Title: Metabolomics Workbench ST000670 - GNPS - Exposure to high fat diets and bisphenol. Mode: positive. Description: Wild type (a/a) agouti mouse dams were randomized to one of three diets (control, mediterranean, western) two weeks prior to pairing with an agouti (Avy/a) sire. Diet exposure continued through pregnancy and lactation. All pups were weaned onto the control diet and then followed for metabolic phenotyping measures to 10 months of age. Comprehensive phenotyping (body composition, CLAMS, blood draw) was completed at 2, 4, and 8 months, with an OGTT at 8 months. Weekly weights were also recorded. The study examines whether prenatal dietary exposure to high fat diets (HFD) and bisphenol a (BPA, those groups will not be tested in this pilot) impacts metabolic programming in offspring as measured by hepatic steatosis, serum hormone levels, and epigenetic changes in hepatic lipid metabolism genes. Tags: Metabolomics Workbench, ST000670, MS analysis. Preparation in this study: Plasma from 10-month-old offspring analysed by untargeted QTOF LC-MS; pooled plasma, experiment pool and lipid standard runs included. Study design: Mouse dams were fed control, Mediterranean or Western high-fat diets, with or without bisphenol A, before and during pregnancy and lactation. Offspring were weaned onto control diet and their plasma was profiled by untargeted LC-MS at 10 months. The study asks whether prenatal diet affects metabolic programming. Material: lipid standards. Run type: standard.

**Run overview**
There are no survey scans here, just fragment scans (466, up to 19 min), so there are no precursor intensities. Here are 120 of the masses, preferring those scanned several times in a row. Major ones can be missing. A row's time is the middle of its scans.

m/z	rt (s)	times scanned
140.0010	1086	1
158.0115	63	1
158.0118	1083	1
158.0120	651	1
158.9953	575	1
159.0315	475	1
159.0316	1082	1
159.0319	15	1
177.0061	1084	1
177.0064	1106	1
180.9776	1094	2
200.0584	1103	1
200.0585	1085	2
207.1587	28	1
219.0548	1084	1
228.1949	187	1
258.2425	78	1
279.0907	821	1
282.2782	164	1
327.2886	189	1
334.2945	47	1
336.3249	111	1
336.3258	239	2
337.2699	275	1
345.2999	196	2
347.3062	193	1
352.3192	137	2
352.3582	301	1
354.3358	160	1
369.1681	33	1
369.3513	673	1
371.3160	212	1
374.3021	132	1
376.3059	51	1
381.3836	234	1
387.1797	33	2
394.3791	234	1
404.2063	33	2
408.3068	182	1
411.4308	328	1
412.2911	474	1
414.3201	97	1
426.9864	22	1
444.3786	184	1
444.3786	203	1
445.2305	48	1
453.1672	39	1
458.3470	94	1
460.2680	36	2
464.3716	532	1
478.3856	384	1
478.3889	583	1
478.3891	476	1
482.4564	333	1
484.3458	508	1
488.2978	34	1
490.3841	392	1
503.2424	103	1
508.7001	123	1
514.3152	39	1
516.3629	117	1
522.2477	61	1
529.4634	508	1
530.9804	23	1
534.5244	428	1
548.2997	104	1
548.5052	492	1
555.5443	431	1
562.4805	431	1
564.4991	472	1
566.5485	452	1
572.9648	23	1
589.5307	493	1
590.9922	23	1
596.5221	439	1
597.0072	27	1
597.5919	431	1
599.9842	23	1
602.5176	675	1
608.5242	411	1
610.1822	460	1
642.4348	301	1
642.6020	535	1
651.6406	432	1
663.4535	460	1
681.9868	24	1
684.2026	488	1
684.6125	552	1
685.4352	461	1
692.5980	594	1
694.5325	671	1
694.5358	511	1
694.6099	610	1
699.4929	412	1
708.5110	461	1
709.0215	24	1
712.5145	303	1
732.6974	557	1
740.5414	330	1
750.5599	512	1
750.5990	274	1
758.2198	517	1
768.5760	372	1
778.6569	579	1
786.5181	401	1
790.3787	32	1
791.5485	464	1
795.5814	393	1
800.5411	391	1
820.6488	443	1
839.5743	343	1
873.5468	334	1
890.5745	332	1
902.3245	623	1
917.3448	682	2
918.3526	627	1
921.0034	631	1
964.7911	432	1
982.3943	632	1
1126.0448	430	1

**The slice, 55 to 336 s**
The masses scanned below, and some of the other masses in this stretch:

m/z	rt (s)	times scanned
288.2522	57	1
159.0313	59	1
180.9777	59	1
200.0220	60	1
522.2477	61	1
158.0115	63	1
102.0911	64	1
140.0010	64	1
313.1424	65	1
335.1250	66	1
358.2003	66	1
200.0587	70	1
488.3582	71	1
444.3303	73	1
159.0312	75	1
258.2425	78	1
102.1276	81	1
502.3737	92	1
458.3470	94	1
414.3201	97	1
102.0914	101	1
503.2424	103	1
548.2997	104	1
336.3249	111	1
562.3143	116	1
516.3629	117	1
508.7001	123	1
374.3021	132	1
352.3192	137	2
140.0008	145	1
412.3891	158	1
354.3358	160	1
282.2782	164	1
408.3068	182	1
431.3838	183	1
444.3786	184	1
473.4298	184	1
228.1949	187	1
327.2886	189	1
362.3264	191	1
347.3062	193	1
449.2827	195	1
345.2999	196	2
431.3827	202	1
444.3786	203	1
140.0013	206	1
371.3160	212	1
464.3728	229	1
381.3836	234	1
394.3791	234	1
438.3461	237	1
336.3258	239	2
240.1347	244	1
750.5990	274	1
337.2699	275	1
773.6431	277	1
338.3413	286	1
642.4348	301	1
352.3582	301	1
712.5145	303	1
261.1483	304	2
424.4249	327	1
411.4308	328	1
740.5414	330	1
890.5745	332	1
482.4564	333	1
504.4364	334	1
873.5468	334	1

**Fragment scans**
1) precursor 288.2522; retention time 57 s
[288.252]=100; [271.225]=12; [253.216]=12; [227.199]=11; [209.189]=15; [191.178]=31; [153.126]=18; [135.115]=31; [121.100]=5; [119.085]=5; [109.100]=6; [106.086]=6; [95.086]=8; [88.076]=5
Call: Composition C16H34NO3+; not identified further. Estimated probability 0.95.
Peaks:
- 95.086 C7H11+
- 109.100 C8H13+
- 119.085 C9H11+
- 153.126 C10H17O+
- 209.189 C14H25O+
- 227.199 C14H27O2+ (loss of C2H7NO)
- 253.216 C16H29O2+ (loss of H2O + NH3)
- 271.225 C16H31O3+ (loss of NH3)
- 288.252 C16H34NO3+ precursor

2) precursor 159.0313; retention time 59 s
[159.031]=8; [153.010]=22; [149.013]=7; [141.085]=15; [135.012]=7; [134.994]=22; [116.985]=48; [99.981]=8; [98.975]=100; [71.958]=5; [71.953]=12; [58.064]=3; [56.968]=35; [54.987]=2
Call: Likely inorganic or metal-containing ion. Estimated probability 0.80.

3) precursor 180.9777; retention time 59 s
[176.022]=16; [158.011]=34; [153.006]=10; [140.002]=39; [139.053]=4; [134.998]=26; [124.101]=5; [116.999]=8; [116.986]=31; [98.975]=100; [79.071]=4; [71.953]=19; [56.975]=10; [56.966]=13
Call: Probably not a sample metabolite as such: calcium adduct ion, CaC4H6O4Na+. Estimated probability 0.73.

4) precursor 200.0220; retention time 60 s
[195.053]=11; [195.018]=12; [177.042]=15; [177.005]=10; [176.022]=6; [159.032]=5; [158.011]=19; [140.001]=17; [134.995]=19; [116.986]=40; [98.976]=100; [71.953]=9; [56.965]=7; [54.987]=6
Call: Probably not a sample metabolite as such: calcium adduct ion, CaC6H10NO4+. Estimated probability 0.80.

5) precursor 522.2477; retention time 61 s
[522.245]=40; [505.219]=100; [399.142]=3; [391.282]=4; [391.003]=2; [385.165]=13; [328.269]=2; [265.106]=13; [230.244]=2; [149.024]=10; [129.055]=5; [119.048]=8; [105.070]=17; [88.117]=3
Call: Mass differences fit NH3 to 505.219. Candidate ion formulas, none certain: C22H40N3O9S+ 0.51. Under C22H40N3O9S+: assigned product ions: 505.219 C22H37N2O9S+, 265.106 C14H17O5+, 149.024 C8H5O3+, 129.055 C6H9O3+, 119.048 C8H7O+, 105.070 C8H9+. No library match.

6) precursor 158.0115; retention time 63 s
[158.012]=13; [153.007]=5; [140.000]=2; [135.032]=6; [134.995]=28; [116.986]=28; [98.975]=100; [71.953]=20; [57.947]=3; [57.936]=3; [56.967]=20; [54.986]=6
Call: Likely inorganic or metal-containing ion. Estimated probability 0.80.

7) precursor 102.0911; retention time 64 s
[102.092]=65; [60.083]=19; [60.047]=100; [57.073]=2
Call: Tentative composition C5H12NO+.

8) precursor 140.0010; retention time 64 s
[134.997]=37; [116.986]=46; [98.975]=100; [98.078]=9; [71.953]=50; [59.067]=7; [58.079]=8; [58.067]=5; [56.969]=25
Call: Likely inorganic or metal-containing ion. Estimated probability 0.80.

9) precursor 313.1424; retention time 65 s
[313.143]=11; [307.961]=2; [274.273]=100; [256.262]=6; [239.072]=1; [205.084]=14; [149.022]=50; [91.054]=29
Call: Likely Benzyl butyl phthalate, CCCCOC(=O)c1ccccc1C(=O)OCc1ccccc1 or a close isomer (C19H20O4, [M+H]+).

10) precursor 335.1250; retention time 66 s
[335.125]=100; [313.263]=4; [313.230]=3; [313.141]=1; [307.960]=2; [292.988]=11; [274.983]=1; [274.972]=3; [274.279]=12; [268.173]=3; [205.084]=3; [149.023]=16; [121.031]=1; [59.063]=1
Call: Composition C19H20NaO4+; not identified further. Another ion of the same compound would help confirm this.

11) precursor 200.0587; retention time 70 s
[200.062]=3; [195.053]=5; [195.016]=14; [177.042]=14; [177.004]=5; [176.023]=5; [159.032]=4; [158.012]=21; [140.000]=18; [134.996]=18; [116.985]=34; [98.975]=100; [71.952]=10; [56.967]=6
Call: Probably not a sample metabolite as such: calcium adduct ion, CaC7H14NO3+. Estimated probability 0.80.

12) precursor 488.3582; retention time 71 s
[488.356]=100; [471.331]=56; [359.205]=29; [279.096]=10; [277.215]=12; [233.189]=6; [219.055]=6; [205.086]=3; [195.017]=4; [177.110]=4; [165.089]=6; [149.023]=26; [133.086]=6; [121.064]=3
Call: [M+NH4]+ of C26H46O7, probably CC(C)(C)CC(C)(C)c1ccc(OCCOCCOCCOCCOCCOCCO)cc1. Estimated probability 0.75. Likely class: Benzene and substituted derivatives.
Peaks:
- 121.064 C8H9O+
- 149.023 C8H5O3+
- 205.086 C12H13O3+
- 233.189 C16H25O+ (*CCOc1ccc(C(C)(C)CC(C)(C)C)cc1)
- 359.205 C18H31O7+ (*c1ccc(OCCOCCOCCOCCOCCOCCO)cc1)
- 471.331 C26H47O7+ (loss of NH3)
- 488.356 C26H50NO7+ precursor
Ranked candidates for C26H46O7 [M+NH4]+:
- CC(C)(C)CC(C)(C)c1ccc(OCCOCCOCCOCCOCCOCCO)cc1, p=0.75
- other, p=0.25

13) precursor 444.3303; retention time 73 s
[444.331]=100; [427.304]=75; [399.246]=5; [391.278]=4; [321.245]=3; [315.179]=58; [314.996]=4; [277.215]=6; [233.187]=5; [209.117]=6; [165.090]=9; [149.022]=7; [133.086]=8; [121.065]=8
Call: [M+NH4]+ of C24H42O6, probably CC(C)(C)CC(C)(C)c1ccc(OCCOCCOCCOCCOCCO)cc1. Estimated probability 0.76. Likely class: Benzene and substituted derivatives.
Peaks:
- 121.065 C8H9O+
- 149.022 C8H5O3+
- 165.090 C10H13O2+
- 209.117 C12H17O3+
- 315.179 C16H27O6+ (*c1ccc(OCCOCCOCCOCCOCCO)cc1)
- 427.304 C24H43O6+ (loss of NH3)
- 444.331 C24H46NO6+ precursor
Ranked candidates for C24H42O6 [M+NH4]+:
- CC(C)(C)CC(C)(C)c1ccc(OCCOCCOCCOCCOCCO)cc1, p=0.76
- other, p=0.24

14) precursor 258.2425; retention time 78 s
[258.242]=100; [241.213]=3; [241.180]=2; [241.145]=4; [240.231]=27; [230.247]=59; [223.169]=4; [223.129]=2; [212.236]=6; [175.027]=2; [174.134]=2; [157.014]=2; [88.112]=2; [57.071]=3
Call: Tentative composition C15H32NO2+. Estimated probability 0.79.
Peaks:
- 212.236 C14H30N+ (loss of CH2O2)
- 230.247 C14H32NO+ (loss of CO)
- 240.231 C15H30NO+ (loss of H2O)
- 258.242 C15H32NO2+ precursor

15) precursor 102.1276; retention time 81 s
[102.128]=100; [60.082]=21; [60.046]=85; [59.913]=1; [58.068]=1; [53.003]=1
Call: Tentative composition C6H16N+.

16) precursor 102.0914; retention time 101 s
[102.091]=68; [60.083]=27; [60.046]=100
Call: Tentative composition C5H12NO+.

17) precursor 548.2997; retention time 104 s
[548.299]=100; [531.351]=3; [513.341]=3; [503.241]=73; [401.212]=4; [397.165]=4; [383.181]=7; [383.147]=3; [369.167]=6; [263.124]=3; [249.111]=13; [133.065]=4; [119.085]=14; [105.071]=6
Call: Mass differences fit C2H7N to 503.241. Fragments with one fitting formula: 119.085 C9H11+, 105.071 C8H9+. No confident formula. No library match.

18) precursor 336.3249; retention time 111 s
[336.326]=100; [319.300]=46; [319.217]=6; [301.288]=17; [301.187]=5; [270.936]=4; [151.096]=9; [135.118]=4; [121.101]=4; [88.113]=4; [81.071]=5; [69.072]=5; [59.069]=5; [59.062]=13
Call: Tentative composition C22H42NO+. Estimated probability 0.77.
Peaks:
- 81.071 C6H9+
- 121.101 C9H13+
- 301.288 C22H37+ (loss of H2O + NH3)
- 319.300 C22H39O+ (loss of NH3)
- 336.326 C22H42NO+ precursor

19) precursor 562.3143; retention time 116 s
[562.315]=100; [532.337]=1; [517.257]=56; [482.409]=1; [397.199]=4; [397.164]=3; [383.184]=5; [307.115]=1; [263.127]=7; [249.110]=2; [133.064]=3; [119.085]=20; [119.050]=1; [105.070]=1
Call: Mass differences fit C2H7N to 517.257. Fragments with one fitting formula: 119.085 C9H11+. Candidate ion formulas, none certain: C34H44NO6+ 0.10. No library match.

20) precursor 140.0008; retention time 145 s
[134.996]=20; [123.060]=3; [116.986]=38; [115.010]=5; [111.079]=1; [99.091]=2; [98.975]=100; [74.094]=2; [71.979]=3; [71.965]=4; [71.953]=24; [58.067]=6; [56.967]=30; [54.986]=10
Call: Likely inorganic or metal-containing ion. Estimated probability 0.80.

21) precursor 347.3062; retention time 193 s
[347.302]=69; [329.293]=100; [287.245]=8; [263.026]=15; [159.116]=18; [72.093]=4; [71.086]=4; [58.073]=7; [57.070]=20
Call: Tentative composition C20H41O4+. What was isolated is the M+2 isotope of that ion.

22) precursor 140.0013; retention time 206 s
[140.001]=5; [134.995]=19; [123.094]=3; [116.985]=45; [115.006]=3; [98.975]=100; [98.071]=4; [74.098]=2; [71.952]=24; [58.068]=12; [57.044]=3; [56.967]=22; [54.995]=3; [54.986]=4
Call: Likely inorganic or metal-containing ion. Estimated probability 0.80.

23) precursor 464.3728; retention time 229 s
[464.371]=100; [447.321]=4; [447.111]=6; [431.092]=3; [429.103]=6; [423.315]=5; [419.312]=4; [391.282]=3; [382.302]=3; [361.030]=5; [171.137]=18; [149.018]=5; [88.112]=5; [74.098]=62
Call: Tentative composition C28H50NO4+.

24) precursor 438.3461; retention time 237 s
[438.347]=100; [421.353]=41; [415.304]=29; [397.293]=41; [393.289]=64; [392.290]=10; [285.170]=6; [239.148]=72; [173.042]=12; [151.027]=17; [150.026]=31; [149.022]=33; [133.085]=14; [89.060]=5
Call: Mass differences fit C2H7N to 393.289. Fragments with one fitting formula: 89.060 C4H9O2+. No confident formula. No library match.

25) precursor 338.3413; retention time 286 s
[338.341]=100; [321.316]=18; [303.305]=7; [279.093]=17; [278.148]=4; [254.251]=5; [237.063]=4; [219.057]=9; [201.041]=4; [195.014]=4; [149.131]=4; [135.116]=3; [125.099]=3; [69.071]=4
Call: Tentative composition C22H44NO+.

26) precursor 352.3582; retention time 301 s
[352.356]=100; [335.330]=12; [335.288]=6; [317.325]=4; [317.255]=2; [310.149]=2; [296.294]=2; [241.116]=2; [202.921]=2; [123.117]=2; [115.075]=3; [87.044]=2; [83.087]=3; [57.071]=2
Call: Tentative composition C23H46NO+.

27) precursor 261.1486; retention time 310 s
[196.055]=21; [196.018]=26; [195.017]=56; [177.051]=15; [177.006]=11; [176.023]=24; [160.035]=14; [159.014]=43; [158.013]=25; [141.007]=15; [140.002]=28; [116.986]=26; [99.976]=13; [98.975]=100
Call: Tentative composition C16H21O3+. Another ion of the same compound would help confirm this. Some main peaks are unassigned, so the spectrum may be mixed.

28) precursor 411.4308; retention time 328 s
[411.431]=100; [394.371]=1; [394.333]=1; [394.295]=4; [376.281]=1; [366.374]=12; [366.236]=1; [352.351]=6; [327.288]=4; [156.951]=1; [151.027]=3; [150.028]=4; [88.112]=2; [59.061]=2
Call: Tentative composition C26H55N2O+.

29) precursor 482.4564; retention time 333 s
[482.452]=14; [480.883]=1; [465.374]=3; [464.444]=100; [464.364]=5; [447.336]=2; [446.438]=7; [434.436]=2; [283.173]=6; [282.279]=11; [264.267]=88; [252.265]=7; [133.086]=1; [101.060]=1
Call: ceramide; Cer 18:1;O2/12:0; C30H59NO3; [M+H]+.
Peaks:
- 264.267 C18H34N+
- 282.279 C18H36NO+
- 464.444 C30H58NO2+ (loss of H2O)
- 482.452 C30H60NO3+ precursor

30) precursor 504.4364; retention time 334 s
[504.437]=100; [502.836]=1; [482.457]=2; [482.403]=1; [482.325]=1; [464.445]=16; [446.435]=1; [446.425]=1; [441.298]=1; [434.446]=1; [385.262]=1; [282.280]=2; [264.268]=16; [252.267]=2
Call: Comes out with scan 29, and the two masses fit one molecule, C30H59NO3, as [M+H]+ there and [M+Na]+ here. So this ion is probably C30H59NNaO3+.
Peaks:
- 252.267 C17H34N+
- 264.268 C18H34N+
- 282.280 C18H36NO+
- 504.437 C30H59NNaO3+ precursor

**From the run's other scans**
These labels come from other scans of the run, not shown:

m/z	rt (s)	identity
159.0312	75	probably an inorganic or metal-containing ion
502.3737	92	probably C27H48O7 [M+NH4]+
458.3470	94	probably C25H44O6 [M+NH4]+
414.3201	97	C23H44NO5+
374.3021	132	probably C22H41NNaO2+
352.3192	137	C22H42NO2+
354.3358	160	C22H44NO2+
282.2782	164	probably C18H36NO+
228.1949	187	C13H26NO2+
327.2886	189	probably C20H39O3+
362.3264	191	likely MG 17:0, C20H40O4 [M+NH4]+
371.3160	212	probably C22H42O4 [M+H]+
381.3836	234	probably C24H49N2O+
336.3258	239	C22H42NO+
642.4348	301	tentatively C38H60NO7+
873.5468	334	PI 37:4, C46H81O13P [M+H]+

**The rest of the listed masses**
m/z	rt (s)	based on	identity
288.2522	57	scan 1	C16H34NO3+
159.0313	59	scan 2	probably an inorganic or metal-containing ion
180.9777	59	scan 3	probably a calcium adduct ion
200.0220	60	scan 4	probably a calcium adduct ion
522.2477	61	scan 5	unlabelled
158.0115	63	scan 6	probably an inorganic or metal-containing ion
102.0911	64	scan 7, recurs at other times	tentatively C5H12NO+ (perhaps background, or a peak's tail)
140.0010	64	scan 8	probably an inorganic or metal-containing ion
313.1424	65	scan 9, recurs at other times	likely Benzyl butyl phthalate or an isomer, C19H20O4 [M+H]+, usually a lab contaminant (perhaps background, or a peak's tail)
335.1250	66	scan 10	probably C19H20NaO4+
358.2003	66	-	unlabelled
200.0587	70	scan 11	probably a calcium adduct ion
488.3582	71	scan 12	likely CC(C)(C)CC(C)(C)c1ccc(OCCOCCOCCOCCOCCOCCO)cc1, C26H46O7 [M+NH4]+, usually a lab contaminant
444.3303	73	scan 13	likely CC(C)(C)CC(C)(C)c1ccc(OCCOCCOCCOCCOCCO)cc1, C24H42O6 [M+NH4]+, usually a lab contaminant
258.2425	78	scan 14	tentatively C15H32NO2+
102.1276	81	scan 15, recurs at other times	tentatively C6H16N+ (perhaps background, or a peak's tail)
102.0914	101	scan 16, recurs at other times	tentatively C5H12NO+ (perhaps background, or a peak's tail)
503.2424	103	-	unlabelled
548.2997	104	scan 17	unlabelled
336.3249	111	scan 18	tentatively C22H42NO+
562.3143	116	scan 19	unlabelled
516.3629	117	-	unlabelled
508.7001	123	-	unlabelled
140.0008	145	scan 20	probably an inorganic or metal-containing ion
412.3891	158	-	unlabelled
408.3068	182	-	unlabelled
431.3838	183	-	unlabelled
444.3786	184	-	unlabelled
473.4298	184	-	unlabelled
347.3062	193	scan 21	perhaps an isotope peak of C20H41O4+
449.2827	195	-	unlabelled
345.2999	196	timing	probably [M+H]+ of the molecule that gives 362.3264 (likely MG 17:0)
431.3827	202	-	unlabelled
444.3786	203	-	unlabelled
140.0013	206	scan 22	probably an inorganic or metal-containing ion
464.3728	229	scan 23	tentatively C28H50NO4+
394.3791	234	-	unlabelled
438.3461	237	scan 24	unlabelled
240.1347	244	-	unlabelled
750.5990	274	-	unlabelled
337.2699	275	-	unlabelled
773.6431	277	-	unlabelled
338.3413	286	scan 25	tentatively C22H44NO+
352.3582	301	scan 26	tentatively C23H46NO+
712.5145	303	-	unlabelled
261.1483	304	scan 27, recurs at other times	tentatively C16H21O3+ (the spectrum may be mixed) (perhaps background, or a peak's tail)
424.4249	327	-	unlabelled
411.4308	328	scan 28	tentatively C26H55N2O+
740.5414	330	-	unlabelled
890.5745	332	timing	probably [M+NH4]+ of the molecule that gives 873.5468 (PI 37:4)
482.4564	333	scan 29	Cer 18:1;O2/12:0, C30H59NO3 [M+H]+
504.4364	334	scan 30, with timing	probably [M+Na]+ of the molecule that gives 482.4564 (Cer 18:1;O2/12:0)

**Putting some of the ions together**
- At 191 s, 2 masses probably come from one molecule, likely MG 17:0 (C20H40O4): 362.3264 [M+NH4]+ and 345.2999 [M+H]+.
- At 333 s, 2 masses probably come from one molecule, Cer 18:1;O2/12:0 (C30H59NO3): 482.4564 [M+H]+ and 504.4364 [M+Na]+.
- At 334 s, 2 masses probably come from one molecule, PI 37:4 (C46H81O13P): 873.5468 [M+H]+ and 890.5745 [M+NH4]+.